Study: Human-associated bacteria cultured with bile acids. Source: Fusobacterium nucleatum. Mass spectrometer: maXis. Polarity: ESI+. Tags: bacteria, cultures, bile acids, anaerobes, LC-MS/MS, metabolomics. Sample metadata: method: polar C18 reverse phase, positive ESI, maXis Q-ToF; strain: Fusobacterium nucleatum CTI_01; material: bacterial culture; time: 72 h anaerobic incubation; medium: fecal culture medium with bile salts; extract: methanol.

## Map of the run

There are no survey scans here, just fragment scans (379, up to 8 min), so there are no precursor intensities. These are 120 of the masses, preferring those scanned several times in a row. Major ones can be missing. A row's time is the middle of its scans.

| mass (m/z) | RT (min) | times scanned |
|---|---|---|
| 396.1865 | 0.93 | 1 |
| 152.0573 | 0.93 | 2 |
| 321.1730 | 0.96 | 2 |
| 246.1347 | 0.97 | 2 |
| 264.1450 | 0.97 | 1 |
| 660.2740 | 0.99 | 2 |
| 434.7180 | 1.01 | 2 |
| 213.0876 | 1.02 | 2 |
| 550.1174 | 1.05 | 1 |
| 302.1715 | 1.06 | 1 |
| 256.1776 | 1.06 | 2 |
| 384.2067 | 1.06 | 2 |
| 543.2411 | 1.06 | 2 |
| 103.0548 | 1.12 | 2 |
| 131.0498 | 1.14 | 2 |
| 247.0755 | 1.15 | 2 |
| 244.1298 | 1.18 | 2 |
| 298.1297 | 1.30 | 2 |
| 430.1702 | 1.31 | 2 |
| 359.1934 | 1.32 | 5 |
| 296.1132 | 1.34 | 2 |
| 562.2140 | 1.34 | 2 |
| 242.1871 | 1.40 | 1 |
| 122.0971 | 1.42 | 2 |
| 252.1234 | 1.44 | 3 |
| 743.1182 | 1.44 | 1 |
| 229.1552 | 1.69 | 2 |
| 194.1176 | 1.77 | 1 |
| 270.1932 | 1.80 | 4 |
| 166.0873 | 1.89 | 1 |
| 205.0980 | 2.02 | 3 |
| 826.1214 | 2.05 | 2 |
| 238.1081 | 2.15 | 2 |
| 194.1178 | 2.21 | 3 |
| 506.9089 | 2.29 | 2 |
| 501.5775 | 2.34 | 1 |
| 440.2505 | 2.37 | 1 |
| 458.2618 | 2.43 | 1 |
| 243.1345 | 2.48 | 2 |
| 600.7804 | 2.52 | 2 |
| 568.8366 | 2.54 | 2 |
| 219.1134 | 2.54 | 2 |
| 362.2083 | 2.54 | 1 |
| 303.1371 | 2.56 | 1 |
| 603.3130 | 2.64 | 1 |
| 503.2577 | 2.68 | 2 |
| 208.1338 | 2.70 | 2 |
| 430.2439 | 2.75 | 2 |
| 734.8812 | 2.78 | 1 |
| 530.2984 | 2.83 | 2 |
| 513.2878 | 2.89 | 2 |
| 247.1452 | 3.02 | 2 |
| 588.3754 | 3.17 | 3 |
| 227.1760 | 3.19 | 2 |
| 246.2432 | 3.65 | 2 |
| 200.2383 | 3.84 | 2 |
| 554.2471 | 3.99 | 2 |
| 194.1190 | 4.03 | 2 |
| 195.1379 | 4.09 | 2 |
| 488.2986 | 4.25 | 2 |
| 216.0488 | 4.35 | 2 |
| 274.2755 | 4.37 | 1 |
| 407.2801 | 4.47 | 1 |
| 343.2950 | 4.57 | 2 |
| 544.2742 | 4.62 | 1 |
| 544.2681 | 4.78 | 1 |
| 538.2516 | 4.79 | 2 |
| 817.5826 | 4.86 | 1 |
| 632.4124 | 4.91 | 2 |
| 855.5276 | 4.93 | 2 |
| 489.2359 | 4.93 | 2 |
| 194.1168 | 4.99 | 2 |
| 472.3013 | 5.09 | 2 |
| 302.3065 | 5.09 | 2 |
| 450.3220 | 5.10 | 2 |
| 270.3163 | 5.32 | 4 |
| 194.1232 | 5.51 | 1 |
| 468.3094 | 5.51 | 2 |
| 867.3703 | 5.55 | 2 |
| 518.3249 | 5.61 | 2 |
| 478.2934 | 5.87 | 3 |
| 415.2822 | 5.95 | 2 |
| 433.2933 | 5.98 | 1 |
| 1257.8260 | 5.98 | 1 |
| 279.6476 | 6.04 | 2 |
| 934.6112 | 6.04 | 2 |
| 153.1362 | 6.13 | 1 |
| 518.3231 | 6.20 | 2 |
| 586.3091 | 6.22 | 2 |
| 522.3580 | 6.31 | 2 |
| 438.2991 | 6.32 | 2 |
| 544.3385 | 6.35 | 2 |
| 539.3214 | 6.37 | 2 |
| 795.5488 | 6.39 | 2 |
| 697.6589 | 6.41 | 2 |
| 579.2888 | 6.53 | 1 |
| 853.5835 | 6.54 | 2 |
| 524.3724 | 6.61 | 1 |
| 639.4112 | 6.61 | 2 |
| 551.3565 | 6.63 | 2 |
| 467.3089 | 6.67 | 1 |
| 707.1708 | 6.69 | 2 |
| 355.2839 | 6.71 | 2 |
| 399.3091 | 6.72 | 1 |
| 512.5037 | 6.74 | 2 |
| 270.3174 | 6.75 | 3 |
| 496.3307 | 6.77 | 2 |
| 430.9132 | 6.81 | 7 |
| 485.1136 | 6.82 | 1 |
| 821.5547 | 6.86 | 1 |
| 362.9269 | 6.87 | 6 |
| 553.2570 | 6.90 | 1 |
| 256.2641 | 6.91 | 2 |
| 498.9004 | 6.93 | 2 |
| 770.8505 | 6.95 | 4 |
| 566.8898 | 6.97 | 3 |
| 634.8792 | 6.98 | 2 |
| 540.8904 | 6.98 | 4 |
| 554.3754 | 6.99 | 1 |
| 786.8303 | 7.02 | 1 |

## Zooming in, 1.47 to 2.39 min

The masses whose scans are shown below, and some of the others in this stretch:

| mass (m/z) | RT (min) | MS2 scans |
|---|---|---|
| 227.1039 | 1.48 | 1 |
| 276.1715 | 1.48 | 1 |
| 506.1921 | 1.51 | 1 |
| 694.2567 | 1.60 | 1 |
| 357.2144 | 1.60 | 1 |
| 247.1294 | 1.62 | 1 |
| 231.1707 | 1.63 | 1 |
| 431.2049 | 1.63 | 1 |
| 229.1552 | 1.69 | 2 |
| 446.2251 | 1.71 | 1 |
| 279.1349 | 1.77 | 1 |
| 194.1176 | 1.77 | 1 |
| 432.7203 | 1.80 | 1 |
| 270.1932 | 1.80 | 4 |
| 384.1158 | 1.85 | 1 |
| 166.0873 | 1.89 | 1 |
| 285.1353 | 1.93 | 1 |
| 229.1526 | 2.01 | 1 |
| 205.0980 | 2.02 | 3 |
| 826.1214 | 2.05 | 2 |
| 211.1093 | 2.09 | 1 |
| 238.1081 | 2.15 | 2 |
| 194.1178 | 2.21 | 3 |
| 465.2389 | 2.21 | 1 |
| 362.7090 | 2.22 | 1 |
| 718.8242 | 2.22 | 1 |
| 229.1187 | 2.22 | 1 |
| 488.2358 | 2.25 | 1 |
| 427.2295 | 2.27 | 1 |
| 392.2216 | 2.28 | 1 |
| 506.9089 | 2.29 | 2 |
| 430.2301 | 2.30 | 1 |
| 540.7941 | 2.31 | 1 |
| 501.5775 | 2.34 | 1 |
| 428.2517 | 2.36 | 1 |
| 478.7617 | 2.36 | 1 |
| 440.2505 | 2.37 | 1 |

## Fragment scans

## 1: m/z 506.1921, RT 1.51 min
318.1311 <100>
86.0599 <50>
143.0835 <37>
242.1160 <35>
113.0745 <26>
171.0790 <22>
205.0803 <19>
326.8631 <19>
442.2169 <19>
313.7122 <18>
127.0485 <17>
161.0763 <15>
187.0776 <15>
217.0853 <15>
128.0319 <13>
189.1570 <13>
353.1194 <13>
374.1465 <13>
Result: Small ions: 86.0599 C4H8NO+. No formula scored well. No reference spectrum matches.

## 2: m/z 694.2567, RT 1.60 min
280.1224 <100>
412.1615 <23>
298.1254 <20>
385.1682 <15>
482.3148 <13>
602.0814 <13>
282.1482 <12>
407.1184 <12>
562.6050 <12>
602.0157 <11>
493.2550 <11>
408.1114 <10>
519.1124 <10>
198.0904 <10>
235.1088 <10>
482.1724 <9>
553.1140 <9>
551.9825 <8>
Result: Ion formula probably C29H44NO18+. A better scan would help confirm this.

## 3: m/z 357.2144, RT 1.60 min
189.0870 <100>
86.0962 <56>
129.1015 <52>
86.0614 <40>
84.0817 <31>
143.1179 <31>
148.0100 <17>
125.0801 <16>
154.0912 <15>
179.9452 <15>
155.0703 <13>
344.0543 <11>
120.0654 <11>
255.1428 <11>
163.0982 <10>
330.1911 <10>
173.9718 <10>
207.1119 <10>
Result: [M+H]+ of C16H28N4O5; a weak lead is Ile-Pro-Gln, CCC(C)C(N)C(=O)N1CCCC1C(=O)NC(CCC(N)=O)C(=O)O or something close to it. A better scan would help confirm this. (p = 0.51).
Possible structures for C16H28N4O5 [M+H]+ (probability): Ile-Pro-Gln, CCC(C)C(N)C(=O)N1CCCC1C(=O)NC(CCC(N)=O)C(=O)O: 0.31; Leu-Pro-Gln, CC(C)CC(N)C(=O)N1CCCC1C(=O)NC(CCC(N)=O)C(=O)O: 0.16; none of these: 0.53

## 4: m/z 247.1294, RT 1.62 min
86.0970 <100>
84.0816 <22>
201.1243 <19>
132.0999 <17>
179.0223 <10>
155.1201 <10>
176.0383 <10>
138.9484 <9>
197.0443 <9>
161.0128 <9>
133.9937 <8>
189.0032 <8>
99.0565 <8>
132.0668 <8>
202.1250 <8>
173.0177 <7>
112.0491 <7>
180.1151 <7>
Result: Losses from the precursor: CH2O2 to 201.1243. Ion formula probably C10H19N2O5+. (p = 0.56).
Possible structures for C10H18N2O5 [M+H]+ (probability): Ile-Asp, CCC(C)C(N)C(=O)NC(CC(=O)O)C(=O)O: 0.05; Leu-Asp, CC(C)CC(N)C(=O)NC(CC(=O)O)C(=O)O: 0.04; aspartylleucine, CC(C)CC(NC(=O)C(N)CC(=O)O)C(=O)O: 0.03; none of these: 0.88

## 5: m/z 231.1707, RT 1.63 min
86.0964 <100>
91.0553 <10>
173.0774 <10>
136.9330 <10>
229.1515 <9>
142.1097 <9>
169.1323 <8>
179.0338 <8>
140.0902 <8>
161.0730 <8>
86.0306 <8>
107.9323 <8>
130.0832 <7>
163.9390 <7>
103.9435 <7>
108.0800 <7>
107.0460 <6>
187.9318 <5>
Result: Ion formula probably C11H23N2O3+. (p = 0.83)

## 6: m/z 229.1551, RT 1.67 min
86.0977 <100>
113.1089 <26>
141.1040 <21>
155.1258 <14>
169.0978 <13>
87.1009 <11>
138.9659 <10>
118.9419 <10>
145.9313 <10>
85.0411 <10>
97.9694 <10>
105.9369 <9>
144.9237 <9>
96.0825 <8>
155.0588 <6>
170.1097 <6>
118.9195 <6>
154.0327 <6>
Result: Composition C11H21N2O3+; not identified further. A better scan would help confirm this.

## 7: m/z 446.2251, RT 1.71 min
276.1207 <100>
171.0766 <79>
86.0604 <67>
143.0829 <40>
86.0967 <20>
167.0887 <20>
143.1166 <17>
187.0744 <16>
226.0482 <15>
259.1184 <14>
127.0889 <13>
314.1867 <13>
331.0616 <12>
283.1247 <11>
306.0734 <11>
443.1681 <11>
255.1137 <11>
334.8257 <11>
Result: Likely formula C18H31N5O8 ([M+H]+, ion C18H32N5O8+). A better scan would help confirm this. (p = 0.90)

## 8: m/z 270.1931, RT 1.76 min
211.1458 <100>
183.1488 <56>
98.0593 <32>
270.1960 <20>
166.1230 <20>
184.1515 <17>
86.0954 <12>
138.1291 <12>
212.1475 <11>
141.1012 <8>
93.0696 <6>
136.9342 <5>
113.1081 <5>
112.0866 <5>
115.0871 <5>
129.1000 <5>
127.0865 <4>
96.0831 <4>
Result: Composition C12H24N5O2+; not identified further.

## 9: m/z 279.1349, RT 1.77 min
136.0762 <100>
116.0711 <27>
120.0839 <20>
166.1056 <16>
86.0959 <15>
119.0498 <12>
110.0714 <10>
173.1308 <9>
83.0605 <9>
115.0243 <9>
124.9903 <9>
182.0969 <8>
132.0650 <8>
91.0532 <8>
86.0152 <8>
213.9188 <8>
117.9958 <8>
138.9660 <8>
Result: Likely formula C14H18N2O4 ([M+H]+, ion C14H19N2O4+). (p = 0.78)

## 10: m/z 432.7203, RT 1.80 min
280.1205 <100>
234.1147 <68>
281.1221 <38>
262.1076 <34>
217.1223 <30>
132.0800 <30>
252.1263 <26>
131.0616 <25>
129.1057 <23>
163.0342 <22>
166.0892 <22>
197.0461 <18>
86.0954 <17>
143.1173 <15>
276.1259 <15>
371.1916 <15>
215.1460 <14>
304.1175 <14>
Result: Small ions: 132.0800 C9H10N+. No formula scored well. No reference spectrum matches.

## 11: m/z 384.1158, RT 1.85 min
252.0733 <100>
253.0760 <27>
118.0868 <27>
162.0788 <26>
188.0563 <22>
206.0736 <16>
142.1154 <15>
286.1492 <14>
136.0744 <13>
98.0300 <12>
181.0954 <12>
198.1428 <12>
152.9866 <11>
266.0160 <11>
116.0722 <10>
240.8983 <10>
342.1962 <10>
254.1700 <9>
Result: Losses from the precursor: C5H8O4 to 252.0733. [M+H]+ of C14H17N5O8; best candidate, uncertain: S-N6-succinyladenosine, O=C(O)CC(Nc1ncnc2c1ncn2C1OC(CO)C(O)C1O)C(=O)O. (p = 0.53).
Possible structures for C14H17N5O8 [M+H]+ (probability): S-N6-succinyladenosine, O=C(O)CC(Nc1ncnc2c1ncn2C1OC(CO)C(O)C1O)C(=O)O: 0.53; none of these: 0.47

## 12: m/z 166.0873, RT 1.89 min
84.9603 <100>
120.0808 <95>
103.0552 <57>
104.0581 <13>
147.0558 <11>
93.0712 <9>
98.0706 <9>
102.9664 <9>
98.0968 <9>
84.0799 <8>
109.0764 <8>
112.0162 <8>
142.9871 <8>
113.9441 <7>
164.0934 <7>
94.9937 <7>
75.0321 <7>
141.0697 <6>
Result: Losses from the precursor: CH2O2 to 120.0808. Composition C9H12NO2+; not identified further. A better scan would help confirm this. (p = 0.95)

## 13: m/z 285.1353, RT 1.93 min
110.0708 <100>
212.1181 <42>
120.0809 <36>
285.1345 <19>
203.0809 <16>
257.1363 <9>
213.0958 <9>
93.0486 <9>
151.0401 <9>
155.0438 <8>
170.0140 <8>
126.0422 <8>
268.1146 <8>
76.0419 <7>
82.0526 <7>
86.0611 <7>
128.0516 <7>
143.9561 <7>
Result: Likely formula C15H16N4O2 ([M+H]+, ion C15H17N4O2+). A better scan would help confirm this. (p = 0.72).
Possible structures for C15H16N4O2 [M+H]+ (probability): CYCLO(-HIS-PHE), O=C1NC(Cc2cnc[nH]2)C(=O)NC1Cc1ccccc1: 0.29; none of these: 0.71

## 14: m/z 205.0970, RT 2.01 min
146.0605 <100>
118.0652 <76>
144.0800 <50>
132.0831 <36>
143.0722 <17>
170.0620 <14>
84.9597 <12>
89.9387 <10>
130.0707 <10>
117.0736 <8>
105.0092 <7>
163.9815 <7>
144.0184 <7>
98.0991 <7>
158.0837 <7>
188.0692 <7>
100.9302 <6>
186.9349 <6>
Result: [M+H]+ of C11H12N2O2; best candidate, uncertain: Tryptophan, NC(Cc1c[nH]c2ccccc12)C(=O)O. A better scan would help confirm this. (p = 0.67).
Possible structures for C11H12N2O2 [M+H]+ (probability): Tryptophan, NC(Cc1c[nH]c2ccccc12)C(=O)O: 0.67; none of these: 0.33

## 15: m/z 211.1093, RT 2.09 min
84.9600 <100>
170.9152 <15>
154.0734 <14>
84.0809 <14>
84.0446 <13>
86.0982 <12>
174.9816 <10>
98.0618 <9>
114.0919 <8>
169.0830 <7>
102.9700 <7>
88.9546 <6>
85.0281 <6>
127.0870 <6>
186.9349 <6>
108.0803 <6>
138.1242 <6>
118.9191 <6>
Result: Small ions: 127.0870 C6H11N2O+, 114.0919 C6H12NO+, 85.0281 C4H5O2+, 84.0809 C5H10N+, 84.0446 C4H6NO+. No formula scored well. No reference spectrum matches.

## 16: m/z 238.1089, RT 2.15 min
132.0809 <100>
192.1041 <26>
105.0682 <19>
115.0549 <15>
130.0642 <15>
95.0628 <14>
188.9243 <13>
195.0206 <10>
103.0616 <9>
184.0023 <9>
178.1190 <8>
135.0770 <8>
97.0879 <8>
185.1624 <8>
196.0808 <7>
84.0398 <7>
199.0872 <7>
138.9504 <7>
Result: Losses from the precursor: CH2O2 to 192.1041. Likely formula C12H15NO4 ([M+H]+, ion C12H16NO4+). A better scan would help confirm this. (p = 0.72)

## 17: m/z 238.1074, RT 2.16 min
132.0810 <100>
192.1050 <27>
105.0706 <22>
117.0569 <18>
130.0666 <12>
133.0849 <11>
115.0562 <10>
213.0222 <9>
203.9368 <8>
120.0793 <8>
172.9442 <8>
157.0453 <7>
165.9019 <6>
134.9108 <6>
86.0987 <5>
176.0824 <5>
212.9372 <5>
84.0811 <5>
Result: Likely formula C12H15NO4 ([M+H]+, ion C12H16NO4+). A better scan would help confirm this. (p = 0.93).
Possible structures for C12H15NO4 [M+H]+ (probability): 2-[(2-methoxyacetyl)amino]-3-phenylpropanoic acid, COCC(=O)NC(Cc1ccccc1)C(=O)O: 0.12; N-lactoyl-phenylalanine, CC(O)C(=O)NC(Cc1ccccc1)C(=O)O: 0.05; none of these: 0.83

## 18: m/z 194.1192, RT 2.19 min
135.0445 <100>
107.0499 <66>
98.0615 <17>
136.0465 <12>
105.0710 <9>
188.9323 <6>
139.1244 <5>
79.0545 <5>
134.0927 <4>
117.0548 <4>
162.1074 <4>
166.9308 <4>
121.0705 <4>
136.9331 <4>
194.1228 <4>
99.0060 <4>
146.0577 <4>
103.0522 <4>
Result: Losses from the precursor: C3H9N to 135.0445. Small ions: 107.0499 C7H7O+. No formula scored well. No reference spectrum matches.

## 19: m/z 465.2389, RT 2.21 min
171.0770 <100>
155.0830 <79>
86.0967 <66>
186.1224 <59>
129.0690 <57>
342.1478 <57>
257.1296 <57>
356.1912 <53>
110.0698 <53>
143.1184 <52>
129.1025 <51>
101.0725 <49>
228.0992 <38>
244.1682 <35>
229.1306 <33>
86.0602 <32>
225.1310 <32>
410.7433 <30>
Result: Ion formula probably C27H33N2O5+. (p = 0.54).
Possible structures for C27H32N2O5 [M+H]+ (probability): Cc1c(C(O)CN2CCN(CCc3ccc4c(c3)CC(C)OC4=O)CC2)ccc2c1COC2=O: 0.15; none of these: 0.85

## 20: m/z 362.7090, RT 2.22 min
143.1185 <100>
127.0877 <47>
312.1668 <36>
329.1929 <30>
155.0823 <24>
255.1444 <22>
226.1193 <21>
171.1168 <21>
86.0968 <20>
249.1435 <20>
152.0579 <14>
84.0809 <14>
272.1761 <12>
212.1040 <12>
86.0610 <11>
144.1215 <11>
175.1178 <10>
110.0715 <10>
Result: Small ions: 143.1185 C7H15N2O+, 86.0968 C5H12N+, 86.0610 C4H8NO+, 84.0809 C5H10N+. Possible markers: 86.0968 (leucine or isoleucine immonium). No formula scored well. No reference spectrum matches.

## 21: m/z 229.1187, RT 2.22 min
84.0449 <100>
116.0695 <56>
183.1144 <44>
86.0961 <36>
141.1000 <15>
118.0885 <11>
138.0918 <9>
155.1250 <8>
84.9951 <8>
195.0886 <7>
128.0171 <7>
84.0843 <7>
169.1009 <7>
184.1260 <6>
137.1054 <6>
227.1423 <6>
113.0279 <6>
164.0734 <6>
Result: Composition C10H17N2O4+; not identified further. A better scan would help confirm this. (p = 0.98).
Possible structures for C10H16N2O4 [M+H]+ (probability): 3-(3,6-dioxo-5-propan-2-ylpiperazin-2-yl)propanoic acid, CC(C)C1NC(=O)C(CCC(=O)O)NC1=O: 0.17; Pyroglutamylvaline, CC(C)C(NC(=O)C1CCC(=O)N1)C(=O)O: 0.12; none of these: 0.71

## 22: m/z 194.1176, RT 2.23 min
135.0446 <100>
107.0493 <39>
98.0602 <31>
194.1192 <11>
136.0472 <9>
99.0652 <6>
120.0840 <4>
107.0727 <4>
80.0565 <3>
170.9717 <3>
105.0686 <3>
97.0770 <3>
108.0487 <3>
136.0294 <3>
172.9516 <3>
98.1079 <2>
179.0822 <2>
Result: Losses from the precursor: C3H9N to 135.0446. Composition C11H16NO2+; not identified further. A better scan would help confirm this. (p = 0.97)

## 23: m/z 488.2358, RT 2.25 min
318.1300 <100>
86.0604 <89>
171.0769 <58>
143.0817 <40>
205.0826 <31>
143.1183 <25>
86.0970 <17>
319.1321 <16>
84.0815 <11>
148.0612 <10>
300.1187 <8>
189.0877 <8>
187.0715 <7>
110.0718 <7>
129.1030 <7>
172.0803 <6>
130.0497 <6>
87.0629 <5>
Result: [M+H]+ of C20H33N5O9; a weak lead is CC(C)CC(NC(=O)CN)C(=O)N1CC(O)CC1C(=O)NCC(=O)NC(CCC(=O)O)C(=O)O or something close to it. (p = 0.51).
Possible structures for C20H33N5O9 [M+H]+ (probability): CC(C)CC(NC(=O)CN)C(=O)N1CC(O)CC1C(=O)NCC(=O)NC(CCC(=O)O)C(=O)O: 0.41; CCC(C)C(NC(=O)CN)C(=O)N1CC(O)CC1C(=O)NCC(=O)NC(CCC(=O)O)C(=O)O (in silico): 0.04; none of these: 0.55

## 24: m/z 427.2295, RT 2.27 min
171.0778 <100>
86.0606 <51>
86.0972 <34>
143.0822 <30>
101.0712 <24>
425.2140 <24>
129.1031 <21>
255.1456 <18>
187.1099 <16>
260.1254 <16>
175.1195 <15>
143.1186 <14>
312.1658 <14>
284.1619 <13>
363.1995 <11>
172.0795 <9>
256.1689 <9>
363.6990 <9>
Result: Small ions: 143.1186 C7H15N2O+, 129.1031 C6H13N2O+, 101.0712 C4H9N2O+, 86.0972 C5H12N+, 86.0606 C4H8NO+. Possible markers: 86.0972 (leucine or isoleucine immonium). No formula scored well. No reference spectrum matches.

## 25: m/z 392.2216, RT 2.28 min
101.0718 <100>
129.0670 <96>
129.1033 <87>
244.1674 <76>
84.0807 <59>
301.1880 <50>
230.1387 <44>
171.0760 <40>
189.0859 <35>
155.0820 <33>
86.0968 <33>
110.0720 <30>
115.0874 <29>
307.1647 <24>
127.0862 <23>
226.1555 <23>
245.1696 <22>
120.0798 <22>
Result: Small ions: 171.0760 C7H11N2O3+, 115.0874 C5H11N2O+, 101.0718 C4H9N2O+, 86.0968 C5H12N+, 84.0807 C5H10N+. Possible markers: 86.0968 (leucine or isoleucine immonium), 84.0807 (lysine or pipecolate immonium). No formula scored well. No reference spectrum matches.

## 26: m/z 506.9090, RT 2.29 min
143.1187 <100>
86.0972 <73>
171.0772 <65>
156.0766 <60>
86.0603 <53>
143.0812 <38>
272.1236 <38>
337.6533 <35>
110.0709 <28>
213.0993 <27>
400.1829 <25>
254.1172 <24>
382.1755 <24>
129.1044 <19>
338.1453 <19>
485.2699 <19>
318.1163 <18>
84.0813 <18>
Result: Small ions: 156.0766 C6H10N3O2+, 143.1187 C7H15N2O+, 143.0812 C6H11N2O2+, 86.0972 C5H12N+, 86.0603 C4H8NO+. Possible markers: 86.0972 (leucine or isoleucine immonium). No formula scored well. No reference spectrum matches.

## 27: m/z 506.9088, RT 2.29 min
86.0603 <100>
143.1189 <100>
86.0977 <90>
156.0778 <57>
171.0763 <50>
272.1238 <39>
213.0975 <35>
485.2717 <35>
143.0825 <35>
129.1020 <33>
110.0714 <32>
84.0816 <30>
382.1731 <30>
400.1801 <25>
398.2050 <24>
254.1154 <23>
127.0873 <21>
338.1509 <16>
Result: Small ions: 171.0763 C7H11N2O3+, 127.0873 C6H11N2O+, 86.0603 C4H8NO+, 84.0816 C5H10N+. Possible markers: 84.0816 (lysine or pipecolate immonium). No formula scored well. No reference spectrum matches.

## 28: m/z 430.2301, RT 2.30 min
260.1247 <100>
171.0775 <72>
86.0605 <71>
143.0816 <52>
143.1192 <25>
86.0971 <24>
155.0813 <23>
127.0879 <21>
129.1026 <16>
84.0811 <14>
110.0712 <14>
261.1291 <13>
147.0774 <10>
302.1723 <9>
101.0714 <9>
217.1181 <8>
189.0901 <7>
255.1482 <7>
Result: Ion formula probably C18H32N5O7+. (p = 0.58)

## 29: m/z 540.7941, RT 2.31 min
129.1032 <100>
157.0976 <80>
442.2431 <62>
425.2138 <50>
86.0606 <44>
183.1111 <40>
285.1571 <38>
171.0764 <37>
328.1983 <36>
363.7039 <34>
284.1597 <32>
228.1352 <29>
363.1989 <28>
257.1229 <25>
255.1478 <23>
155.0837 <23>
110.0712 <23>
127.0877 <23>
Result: Small ions: 171.0764 C7H11N2O3+, 129.1032 C6H13N2O+, 86.0606 C4H8NO+. No formula scored well. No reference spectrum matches.

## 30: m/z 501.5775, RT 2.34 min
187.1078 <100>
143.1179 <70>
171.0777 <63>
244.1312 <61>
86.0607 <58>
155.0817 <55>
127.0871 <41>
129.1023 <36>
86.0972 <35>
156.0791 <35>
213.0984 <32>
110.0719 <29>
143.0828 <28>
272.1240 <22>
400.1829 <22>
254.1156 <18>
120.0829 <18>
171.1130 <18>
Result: Small ions: 127.0871 C6H11N2O+, 86.0972 C5H12N+, 86.0607 C4H8NO+. Possible markers: 86.0972 (leucine or isoleucine immonium). No formula scored well. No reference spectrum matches.

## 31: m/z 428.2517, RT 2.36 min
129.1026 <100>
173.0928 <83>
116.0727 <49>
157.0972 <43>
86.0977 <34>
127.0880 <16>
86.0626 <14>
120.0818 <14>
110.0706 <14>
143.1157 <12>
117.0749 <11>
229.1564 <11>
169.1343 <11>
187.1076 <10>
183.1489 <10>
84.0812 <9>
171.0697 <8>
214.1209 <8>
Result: Likely formula C19H33N5O6 ([M+H]+, ion C19H34N5O6+). (p = 0.78).
Possible structures for C19H33N5O6 [M+H]+ (probability): CC(C)C(NC(=O)CN)C(=O)NC(C(=O)NCC(=O)N1CCCC1C(=O)O)C(C)C (in silico): 0.10; none of these: 0.90

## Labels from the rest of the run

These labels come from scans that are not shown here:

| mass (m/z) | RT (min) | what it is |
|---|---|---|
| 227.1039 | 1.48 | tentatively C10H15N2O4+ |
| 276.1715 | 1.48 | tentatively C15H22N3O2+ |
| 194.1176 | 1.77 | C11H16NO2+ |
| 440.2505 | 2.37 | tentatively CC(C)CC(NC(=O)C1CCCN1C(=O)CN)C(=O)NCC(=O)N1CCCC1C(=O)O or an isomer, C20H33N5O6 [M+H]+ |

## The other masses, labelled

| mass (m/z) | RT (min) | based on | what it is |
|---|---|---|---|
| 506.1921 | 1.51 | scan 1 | not assigned |
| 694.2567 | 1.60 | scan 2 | tentatively C29H44NO18+ |
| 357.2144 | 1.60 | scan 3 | tentatively Ile-Pro-Gln or an isomer, C16H28N4O5 [M+H]+ |
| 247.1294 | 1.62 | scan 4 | tentatively C10H19N2O5+ |
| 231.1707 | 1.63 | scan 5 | tentatively C11H23N2O3+ |
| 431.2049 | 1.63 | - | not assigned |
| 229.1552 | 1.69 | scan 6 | probably C11H21N2O3+ |
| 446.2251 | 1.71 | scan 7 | probably C18H31N5O8 [M+H]+ |
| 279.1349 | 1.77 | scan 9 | probably C14H18N2O4 [M+H]+ |
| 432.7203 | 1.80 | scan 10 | not assigned |
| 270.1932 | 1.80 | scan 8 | probably C12H24N5O2+ |
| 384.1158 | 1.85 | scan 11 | tentatively S-N6-succinyladenosine, C14H17N5O8 [M+H]+ |
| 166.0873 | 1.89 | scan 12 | probably C9H12NO2+ |
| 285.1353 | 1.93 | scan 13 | probably C15H16N4O2 [M+H]+ |
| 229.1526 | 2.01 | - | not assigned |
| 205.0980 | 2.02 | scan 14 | tentatively Tryptophan, C11H12N2O2 [M+H]+ |
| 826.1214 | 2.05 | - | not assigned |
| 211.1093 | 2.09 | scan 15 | not assigned |
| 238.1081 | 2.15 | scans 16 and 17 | probably C12H15NO4 [M+H]+ |
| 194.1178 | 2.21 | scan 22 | probably C11H16NO2+ |
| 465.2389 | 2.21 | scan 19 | tentatively C27H33N2O5+ |
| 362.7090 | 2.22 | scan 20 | not assigned |
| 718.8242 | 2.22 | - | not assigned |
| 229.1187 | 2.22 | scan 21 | probably C10H17N2O4+ |
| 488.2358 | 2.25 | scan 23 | tentatively CC(C)CC(NC(=O)CN)C(=O)N1CC(O)CC1C(=O)NCC(=O)NC(CCC(=O)O)C(=O)O or an isomer, C20H33N5O9 [M+H]+ |
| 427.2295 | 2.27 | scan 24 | not assigned |
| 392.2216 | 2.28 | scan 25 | not assigned |
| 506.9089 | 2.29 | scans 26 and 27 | not assigned |
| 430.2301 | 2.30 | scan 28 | tentatively C18H32N5O7+ |
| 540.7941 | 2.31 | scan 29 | not assigned |
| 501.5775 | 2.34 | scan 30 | not assigned |
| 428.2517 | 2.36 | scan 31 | probably C19H33N5O6 [M+H]+ |
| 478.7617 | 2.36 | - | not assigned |